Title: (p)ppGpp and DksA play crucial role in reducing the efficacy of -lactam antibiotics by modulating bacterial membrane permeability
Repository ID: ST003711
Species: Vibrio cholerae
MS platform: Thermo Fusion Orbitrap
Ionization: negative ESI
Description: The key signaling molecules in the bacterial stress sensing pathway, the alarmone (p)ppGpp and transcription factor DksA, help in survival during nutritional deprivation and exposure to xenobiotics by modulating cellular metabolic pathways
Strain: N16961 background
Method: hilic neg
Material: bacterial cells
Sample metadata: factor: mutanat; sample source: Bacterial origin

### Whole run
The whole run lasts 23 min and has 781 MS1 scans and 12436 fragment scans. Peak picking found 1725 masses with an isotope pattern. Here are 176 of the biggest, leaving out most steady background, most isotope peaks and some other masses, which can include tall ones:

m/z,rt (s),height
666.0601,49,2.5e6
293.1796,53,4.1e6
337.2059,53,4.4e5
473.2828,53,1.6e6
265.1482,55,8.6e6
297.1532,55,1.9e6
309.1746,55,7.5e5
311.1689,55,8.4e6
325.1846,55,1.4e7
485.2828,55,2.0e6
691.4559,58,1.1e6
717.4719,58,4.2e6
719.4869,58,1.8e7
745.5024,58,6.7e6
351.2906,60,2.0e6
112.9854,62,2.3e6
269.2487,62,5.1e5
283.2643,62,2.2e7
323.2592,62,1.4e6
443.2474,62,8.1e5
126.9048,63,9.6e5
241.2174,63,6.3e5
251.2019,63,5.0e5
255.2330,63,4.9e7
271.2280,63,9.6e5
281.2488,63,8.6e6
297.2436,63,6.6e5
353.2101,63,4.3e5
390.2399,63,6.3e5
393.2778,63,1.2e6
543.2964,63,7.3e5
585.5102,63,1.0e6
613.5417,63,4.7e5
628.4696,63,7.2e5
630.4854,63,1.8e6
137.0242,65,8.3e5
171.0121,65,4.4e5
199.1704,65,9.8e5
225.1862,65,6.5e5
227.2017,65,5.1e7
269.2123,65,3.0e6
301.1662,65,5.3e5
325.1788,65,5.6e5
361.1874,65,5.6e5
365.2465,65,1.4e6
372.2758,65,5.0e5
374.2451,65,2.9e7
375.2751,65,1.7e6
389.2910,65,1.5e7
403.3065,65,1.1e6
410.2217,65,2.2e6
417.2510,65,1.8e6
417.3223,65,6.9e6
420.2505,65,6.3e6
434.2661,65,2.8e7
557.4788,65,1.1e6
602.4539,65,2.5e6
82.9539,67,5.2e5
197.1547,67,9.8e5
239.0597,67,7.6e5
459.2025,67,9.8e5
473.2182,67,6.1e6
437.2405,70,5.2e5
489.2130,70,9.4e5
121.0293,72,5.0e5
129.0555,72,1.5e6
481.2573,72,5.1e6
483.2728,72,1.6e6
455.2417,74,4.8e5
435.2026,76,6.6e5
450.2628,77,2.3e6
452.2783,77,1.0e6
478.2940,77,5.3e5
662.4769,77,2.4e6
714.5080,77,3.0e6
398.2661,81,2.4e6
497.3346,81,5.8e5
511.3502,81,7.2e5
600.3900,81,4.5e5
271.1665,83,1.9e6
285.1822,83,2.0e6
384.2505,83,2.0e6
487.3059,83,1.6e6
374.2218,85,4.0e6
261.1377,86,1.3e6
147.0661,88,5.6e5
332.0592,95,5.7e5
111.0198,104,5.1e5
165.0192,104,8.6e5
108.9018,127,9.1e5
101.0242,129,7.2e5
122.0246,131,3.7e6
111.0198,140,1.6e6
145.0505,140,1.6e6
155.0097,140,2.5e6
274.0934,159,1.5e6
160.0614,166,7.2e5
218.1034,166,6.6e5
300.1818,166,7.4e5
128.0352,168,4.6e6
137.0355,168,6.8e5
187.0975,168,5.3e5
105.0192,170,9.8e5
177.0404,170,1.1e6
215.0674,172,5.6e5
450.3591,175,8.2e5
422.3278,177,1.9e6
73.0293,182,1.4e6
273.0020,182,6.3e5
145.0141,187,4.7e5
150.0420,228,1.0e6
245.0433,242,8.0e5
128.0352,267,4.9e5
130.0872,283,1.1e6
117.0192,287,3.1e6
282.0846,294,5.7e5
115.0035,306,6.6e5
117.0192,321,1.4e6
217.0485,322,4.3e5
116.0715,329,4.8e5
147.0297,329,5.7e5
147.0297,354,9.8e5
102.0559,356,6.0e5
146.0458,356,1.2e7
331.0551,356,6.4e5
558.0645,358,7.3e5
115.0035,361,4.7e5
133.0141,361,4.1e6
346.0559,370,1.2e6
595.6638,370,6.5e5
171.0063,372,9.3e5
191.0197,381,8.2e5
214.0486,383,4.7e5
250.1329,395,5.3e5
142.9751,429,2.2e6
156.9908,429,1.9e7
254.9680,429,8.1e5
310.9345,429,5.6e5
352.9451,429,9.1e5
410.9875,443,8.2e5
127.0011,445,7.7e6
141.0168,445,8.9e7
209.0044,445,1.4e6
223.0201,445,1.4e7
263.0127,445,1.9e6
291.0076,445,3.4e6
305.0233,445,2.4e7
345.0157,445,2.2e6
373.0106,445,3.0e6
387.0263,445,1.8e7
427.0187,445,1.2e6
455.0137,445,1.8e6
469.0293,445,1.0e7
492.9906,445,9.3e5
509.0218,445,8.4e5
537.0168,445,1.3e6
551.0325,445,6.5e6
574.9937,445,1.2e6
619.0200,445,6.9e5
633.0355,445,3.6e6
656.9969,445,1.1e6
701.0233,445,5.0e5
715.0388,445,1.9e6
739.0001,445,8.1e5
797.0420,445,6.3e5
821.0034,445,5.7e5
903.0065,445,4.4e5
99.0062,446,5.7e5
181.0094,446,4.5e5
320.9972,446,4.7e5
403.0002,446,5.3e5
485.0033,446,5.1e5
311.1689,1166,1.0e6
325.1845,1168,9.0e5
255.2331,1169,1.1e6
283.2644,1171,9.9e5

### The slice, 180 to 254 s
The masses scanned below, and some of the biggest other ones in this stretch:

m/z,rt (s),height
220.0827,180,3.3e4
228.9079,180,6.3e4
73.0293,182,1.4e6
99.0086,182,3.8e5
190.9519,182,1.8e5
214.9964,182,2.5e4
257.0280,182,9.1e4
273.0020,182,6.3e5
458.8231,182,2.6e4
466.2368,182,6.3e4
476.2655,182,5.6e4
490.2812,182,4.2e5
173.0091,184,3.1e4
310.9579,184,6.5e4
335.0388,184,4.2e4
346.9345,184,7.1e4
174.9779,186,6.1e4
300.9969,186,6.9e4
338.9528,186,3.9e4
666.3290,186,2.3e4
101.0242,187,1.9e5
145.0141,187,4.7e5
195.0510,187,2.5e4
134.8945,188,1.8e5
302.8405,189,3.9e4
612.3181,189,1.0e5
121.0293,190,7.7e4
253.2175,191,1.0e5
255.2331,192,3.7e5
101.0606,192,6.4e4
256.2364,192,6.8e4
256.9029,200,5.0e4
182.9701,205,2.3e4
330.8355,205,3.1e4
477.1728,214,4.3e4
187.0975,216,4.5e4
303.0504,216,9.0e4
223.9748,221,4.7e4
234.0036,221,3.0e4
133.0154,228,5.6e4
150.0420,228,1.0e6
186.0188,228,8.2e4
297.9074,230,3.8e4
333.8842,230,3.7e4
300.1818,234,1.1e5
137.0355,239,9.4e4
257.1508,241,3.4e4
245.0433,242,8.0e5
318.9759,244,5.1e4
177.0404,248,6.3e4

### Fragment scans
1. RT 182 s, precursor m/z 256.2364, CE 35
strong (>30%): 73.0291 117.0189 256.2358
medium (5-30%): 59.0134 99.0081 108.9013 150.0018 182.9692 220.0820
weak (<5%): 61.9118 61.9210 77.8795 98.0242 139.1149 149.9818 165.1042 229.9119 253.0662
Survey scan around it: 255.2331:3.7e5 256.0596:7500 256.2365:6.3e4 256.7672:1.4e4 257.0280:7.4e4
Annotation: Ion formula C16H31O2-; adduct and structure open. The selected precursor is its M+1 isotope peak.

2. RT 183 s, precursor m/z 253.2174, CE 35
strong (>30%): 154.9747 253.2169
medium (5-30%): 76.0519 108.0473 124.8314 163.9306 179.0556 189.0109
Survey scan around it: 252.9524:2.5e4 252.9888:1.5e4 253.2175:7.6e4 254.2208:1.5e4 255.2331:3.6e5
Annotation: Ion formula probably C16H29O2-.

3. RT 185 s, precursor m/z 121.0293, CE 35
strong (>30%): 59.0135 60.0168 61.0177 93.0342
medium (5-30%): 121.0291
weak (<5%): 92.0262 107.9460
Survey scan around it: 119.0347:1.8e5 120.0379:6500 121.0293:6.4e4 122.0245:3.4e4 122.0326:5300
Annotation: Ion C7H5O2-, likely [M-H]- of C7H6O2; structure open.

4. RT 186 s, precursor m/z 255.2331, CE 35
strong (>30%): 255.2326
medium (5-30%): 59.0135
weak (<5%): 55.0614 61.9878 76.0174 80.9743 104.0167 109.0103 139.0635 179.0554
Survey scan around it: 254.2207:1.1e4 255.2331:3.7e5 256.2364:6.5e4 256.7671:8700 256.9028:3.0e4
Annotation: Ion formula C16H31O2-; adduct and structure open. Estimated probability 0.93.
Peak assignments:
  m/z 255.2326 precursor
  m/z 59.0135 C2H3O2- (C14H28 lost)
Structure candidates for C16H32O2 [M-H]-, most likely first:
  tetradecan-2-yl acetate, CCCCCCCCCCCCC(C)OC(C)=O, p=0.08
  Tetradecyl acetate, CCCCCCCCCCCCCCOC(C)=O, p=0.05
  tetradecan-6-yl acetate, CCCCCCCCC(CCCCC)OC(C)=O, p=0.05
  other, p=0.82

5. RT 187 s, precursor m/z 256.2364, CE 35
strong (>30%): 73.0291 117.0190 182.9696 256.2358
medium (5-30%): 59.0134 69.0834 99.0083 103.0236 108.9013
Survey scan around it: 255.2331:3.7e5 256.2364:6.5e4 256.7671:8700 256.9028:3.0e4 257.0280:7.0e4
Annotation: Ion formula C16H31O2-; adduct and structure open. The selected precursor is its M+1 isotope peak.

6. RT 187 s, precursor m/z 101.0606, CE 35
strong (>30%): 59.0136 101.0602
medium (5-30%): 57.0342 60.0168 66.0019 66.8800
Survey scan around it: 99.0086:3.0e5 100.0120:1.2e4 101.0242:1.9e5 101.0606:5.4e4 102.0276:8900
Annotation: Ion C5H9O2-, likely [M-H]- of C5H10O2; structure open. Estimated probability 0.79. The spectrum may be mixed.
Peak assignments:
  m/z 101.0602 precursor
  m/z 59.0136 C2H3O2- (C3H6 lost)
  m/z 57.0342 C3H5O- (C2H4O lost)
Structure candidates for C5H10O2 [M-H]-, most likely first:
  isovalerate, CC(C)CC(=O)O, p=0.31
  Propyl acetate, CCCOC(C)=O, p=0.11
  Isopropyl acetate, CC(=O)OC(C)C, p=0.07
  Pivalic acid, CC(C)(C)C(=O)O, p=0.05
  Methyl isobutyrate, COC(=O)C(C)C, p=0.04
  other, p=0.42

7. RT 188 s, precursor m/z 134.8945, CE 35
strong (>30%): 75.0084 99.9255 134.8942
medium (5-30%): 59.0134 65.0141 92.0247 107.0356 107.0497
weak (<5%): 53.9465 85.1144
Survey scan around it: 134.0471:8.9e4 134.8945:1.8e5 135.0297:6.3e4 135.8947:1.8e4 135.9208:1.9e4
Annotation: Formula: undetermined. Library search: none.

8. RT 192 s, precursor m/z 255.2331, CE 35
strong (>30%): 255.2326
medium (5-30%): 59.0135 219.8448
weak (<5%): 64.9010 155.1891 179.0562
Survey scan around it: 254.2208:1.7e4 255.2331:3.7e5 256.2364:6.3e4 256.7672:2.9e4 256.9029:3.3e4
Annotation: Ion formula C16H31O2-; adduct and structure open. Estimated probability 0.98.
Peak assignments:
  m/z 255.2326 precursor
  m/z 59.0135 C2H3O2- (C14H28 lost)
Structure candidates for C16H32O2 [M-H]-, most likely first:
  tetradecan-2-yl acetate, CCCCCCCCCCCCC(C)OC(C)=O, p=0.09
  Tetradecyl acetate, CCCCCCCCCCCCCCOC(C)=O, p=0.06
  tetradecan-6-yl acetate, CCCCCCCCC(CCCCC)OC(C)=O, p=0.06
  tetradecan-7-yl acetate, CCCCCCCC(CCCCCC)OC(C)=O, p=0.05
  other, p=0.74

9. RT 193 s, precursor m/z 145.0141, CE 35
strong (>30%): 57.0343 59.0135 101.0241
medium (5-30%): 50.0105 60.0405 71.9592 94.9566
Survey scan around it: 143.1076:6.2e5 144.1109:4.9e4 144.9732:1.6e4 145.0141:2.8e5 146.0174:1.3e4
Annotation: Ion formula C5H5O5-; adduct and structure open. Estimated probability 0.99.
Peak assignments:
  m/z 101.0241 C4H5O3- (CO2 lost)
  m/z 59.0135 C2H3O2- (C3H2O3 lost)
  m/z 57.0343 C3H5O- (C2O4 lost)

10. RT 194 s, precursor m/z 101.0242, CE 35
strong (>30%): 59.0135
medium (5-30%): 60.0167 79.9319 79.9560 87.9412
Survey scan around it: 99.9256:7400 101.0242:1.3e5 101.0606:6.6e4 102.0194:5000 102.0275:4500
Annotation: Elutes with scan 9, whose fragments include this mass, so it may be a piece broken off in the ion source. From this scan alone: Ion formula C4H5O3-; adduct and structure open. Estimated probability 0.95.
Peak assignments:
  m/z 59.0135 C2H3O2- (C2H2O lost)

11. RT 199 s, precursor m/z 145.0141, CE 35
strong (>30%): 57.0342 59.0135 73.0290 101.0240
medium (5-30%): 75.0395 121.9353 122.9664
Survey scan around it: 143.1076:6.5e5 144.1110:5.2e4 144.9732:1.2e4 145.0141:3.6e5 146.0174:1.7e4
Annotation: Ion formula C5H5O5-; adduct and structure open. Estimated probability 0.99.
Peak assignments:
  m/z 101.0240 C4H5O3- (CO2 lost)
  m/z 73.0290 C3H5O2- (C2O3 lost)
  m/z 59.0135 C2H3O2- (C3H2O3 lost)
  m/z 57.0342 C3H5O- (C2O4 lost)

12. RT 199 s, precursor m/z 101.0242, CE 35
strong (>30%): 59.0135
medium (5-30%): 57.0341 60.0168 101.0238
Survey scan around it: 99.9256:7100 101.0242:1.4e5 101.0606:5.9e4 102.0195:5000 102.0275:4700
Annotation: Elutes with scan 9, which has this ion among its fragments, so it may be a piece broken off in the ion source. Going by this scan only: Ion formula C4H5O3-; adduct and structure open. Estimated probability 0.97.
Peak assignments:
  m/z 101.0238 precursor
  m/z 59.0135 C2H3O2- (C2H2O lost)
  m/z 57.0341 C3H5O- (CO2 lost)

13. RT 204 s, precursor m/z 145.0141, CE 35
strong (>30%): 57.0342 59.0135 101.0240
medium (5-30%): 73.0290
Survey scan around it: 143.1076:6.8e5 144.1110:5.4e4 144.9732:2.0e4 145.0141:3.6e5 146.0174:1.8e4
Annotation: Ion C5H5O5-, likely [M-H]- of C5H6O5; structure open. Estimated probability 0.98.
Peak assignments:
  m/z 101.0240 C4H5O3- (CO2 lost)
  m/z 73.0290 C3H5O2- (C2O3 lost)
  m/z 59.0135 C2H3O2- (C3H2O3 lost)
  m/z 57.0342 C3H5O- (C2O4 lost)
Structure candidates for C5H6O5 [M-H]-, most likely first:
  Alpha-ketoglutaric acid, O=C(O)CCC(=O)C(=O)O, p=0.50
  Acetonedicarboxylic acid, O=C(O)CC(=O)CC(=O)O, p=0.20
  other, p=0.30

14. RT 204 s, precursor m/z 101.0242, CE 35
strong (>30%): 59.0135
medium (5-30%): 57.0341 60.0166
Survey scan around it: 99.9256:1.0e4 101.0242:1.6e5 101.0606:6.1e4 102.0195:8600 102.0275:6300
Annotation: Appears at about the same time as scan 13, whose fragments include this mass, so it may be a piece formed before the scan. From this scan alone: Ion formula C4H5O3-; adduct and structure open. Estimated probability 0.97.
Peak assignments:
  m/z 59.0135 C2H3O2- (C2H2O lost)
  m/z 57.0341 C3H5O- (CO2 lost)

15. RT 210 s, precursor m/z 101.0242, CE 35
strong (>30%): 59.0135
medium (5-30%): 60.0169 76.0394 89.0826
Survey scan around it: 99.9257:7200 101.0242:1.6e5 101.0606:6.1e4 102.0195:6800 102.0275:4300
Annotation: Elutes with scan 13, which has this ion among its fragments, so it may be a piece formed before the scan. From this scan alone: Ion formula C4H5O3-; adduct and structure open. Estimated probability 0.92.
Peak assignments:
  m/z 59.0135 C2H3O2- (C2H2O lost)

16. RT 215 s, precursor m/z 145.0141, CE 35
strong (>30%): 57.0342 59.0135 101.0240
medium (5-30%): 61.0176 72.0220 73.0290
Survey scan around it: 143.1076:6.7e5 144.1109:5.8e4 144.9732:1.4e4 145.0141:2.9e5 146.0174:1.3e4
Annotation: Ion C5H5O5-, likely [M-H]- of C5H6O5; structure open. Estimated probability 0.98.
Peak assignments:
  m/z 101.0240 C4H5O3- (CO2 lost)
  m/z 73.0290 C3H5O2- (C2O3 lost)
  m/z 59.0135 C2H3O2- (C3H2O3 lost)
  m/z 57.0342 C3H5O- (C2O4 lost)
Structure candidates for C5H6O5 [M-H]-, most likely first:
  Alpha-ketoglutaric acid, O=C(O)CCC(=O)C(=O)O, p=0.50
  Acetonedicarboxylic acid, O=C(O)CC(=O)CC(=O)O, p=0.20
  other, p=0.30

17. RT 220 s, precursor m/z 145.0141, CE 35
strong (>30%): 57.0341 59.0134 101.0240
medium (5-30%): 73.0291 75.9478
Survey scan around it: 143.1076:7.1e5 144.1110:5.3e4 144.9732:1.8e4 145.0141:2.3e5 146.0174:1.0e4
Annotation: Ion formula C5H5O5-; adduct and structure open. Estimated probability 0.99.
Peak assignments:
  m/z 101.0240 C4H5O3- (CO2 lost)
  m/z 73.0291 C3H5O2- (C2O3 lost)
  m/z 59.0134 C2H3O2- (C3H2O3 lost)
  m/z 57.0341 C3H5O- (C2O4 lost)

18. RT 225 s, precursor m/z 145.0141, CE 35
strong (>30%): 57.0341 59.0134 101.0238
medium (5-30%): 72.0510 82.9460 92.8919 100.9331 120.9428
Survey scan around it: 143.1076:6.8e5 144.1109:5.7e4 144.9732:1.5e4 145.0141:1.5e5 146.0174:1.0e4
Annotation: Ion formula C5H5O5-; adduct and structure open. Estimated probability 0.99.
Peak assignments:
  m/z 101.0238 C4H5O3- (CO2 lost)
  m/z 59.0134 C2H3O2- (C3H2O3 lost)
  m/z 57.0341 C3H5O- (C2O4 lost)

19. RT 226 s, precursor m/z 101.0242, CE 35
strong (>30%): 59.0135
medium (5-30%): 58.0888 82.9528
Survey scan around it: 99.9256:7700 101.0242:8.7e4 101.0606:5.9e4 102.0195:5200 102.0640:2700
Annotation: This mass peaks at the same time as that of scan 13, whose fragments include this mass, so it may be a piece broken off in the ion source. From this scan alone: Ion formula C4H5O3-; adduct and structure open. Estimated probability 0.92.
Peak assignments:
  m/z 59.0135 C2H3O2- (C2H2O lost)

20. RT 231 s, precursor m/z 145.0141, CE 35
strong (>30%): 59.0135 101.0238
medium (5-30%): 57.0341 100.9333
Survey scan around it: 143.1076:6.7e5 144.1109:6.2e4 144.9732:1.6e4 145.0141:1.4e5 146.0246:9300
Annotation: Ion formula C5H5O5-; adduct and structure open. Estimated probability 0.99.
Peak assignments:
  m/z 101.0238 C4H5O3- (CO2 lost)
  m/z 59.0135 C2H3O2- (C3H2O3 lost)
  m/z 57.0341 C3H5O- (C2O4 lost)

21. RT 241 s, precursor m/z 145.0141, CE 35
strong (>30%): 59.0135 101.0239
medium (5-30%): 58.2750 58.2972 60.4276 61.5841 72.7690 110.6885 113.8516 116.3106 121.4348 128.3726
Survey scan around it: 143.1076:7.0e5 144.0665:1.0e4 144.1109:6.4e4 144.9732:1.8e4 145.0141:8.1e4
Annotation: Ion formula C5H5O5-; adduct and structure open. Some main peaks are unassigned, so the spectrum may be mixed.

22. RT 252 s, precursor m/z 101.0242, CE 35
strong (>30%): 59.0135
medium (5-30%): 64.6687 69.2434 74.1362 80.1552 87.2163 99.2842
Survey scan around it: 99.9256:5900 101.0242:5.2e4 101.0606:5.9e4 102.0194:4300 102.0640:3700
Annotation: This mass peaks at the same time as that of scan 13, which has this ion among its fragments, so it may be a piece formed before the scan. From this scan alone: Ion formula C4H5O3-; adduct and structure open. This scan alone may not settle the call. Estimated probability 0.96. The spectrum may be mixed.
Peak assignments:
  m/z 59.0135 C2H3O2- (C2H2O lost)

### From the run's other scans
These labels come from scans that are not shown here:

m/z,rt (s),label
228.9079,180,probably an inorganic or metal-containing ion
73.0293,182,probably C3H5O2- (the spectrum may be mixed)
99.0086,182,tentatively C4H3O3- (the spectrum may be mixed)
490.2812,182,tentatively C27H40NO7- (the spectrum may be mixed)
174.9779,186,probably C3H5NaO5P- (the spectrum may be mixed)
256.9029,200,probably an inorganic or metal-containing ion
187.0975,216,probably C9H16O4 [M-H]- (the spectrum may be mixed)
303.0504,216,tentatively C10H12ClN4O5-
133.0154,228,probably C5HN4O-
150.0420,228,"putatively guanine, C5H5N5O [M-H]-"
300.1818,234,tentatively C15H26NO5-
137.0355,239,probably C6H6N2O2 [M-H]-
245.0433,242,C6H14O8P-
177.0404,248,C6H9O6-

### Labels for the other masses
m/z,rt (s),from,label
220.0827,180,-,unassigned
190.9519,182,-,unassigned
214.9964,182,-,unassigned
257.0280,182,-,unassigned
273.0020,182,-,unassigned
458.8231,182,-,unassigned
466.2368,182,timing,probably [M+Cl]- of the molecule that gives 490.2812 (tentatively C25H37NO5)
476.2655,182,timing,probably [M+HCOO]- of the molecule that gives 490.2812 (tentatively C25H37NO5)
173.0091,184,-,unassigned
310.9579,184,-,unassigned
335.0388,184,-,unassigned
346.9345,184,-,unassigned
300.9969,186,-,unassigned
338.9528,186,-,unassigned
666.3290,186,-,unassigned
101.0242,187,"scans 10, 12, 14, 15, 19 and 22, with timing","C4H5O3-, probably an in-source fragment of the molecule that gives 145.0141 (C5H6O5)"
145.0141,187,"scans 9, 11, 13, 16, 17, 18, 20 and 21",probably C5H6O5 [M-H]-
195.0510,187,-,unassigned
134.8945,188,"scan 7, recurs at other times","unassigned (perhaps background, or a peak's tail)"
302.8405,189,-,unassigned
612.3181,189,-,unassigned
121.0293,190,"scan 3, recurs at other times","probably C7H6O2 [M-H]- (perhaps background, or a peak's tail)"
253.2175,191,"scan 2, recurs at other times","tentatively C16H29O2- (perhaps background, or a peak's tail)"
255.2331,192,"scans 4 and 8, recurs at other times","C16H31O2- (perhaps background, or a peak's tail)"
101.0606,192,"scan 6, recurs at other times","probably C5H10O2 [M-H]- (the spectrum may be mixed) (perhaps background, or a peak's tail)"
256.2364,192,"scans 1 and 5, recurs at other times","perhaps an isotope peak of C16H31O2- (perhaps background, or a peak's tail)"
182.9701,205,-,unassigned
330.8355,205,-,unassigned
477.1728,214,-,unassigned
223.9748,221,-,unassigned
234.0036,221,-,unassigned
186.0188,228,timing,probably [M+Cl]- of the molecule that gives 150.0420 (putatively guanine)
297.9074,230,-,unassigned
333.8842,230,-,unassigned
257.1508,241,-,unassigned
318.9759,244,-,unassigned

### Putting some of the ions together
- At 182 s, 3 masses probably come from one molecule, C25H37NO5: 490.2812 [M+CH3COO]-, 476.2655 [M+HCOO]- and 466.2368 [M+Cl]-.
- At 187 s, 2 masses probably come from one molecule, C5H6O5: 145.0141 [M-H]- and 101.0242 fragment.
- At 228 s, 2 masses probably come from one molecule, putatively guanine (C5H5N5O): 150.0420 [M-H]- and 186.0188 [M+Cl]-.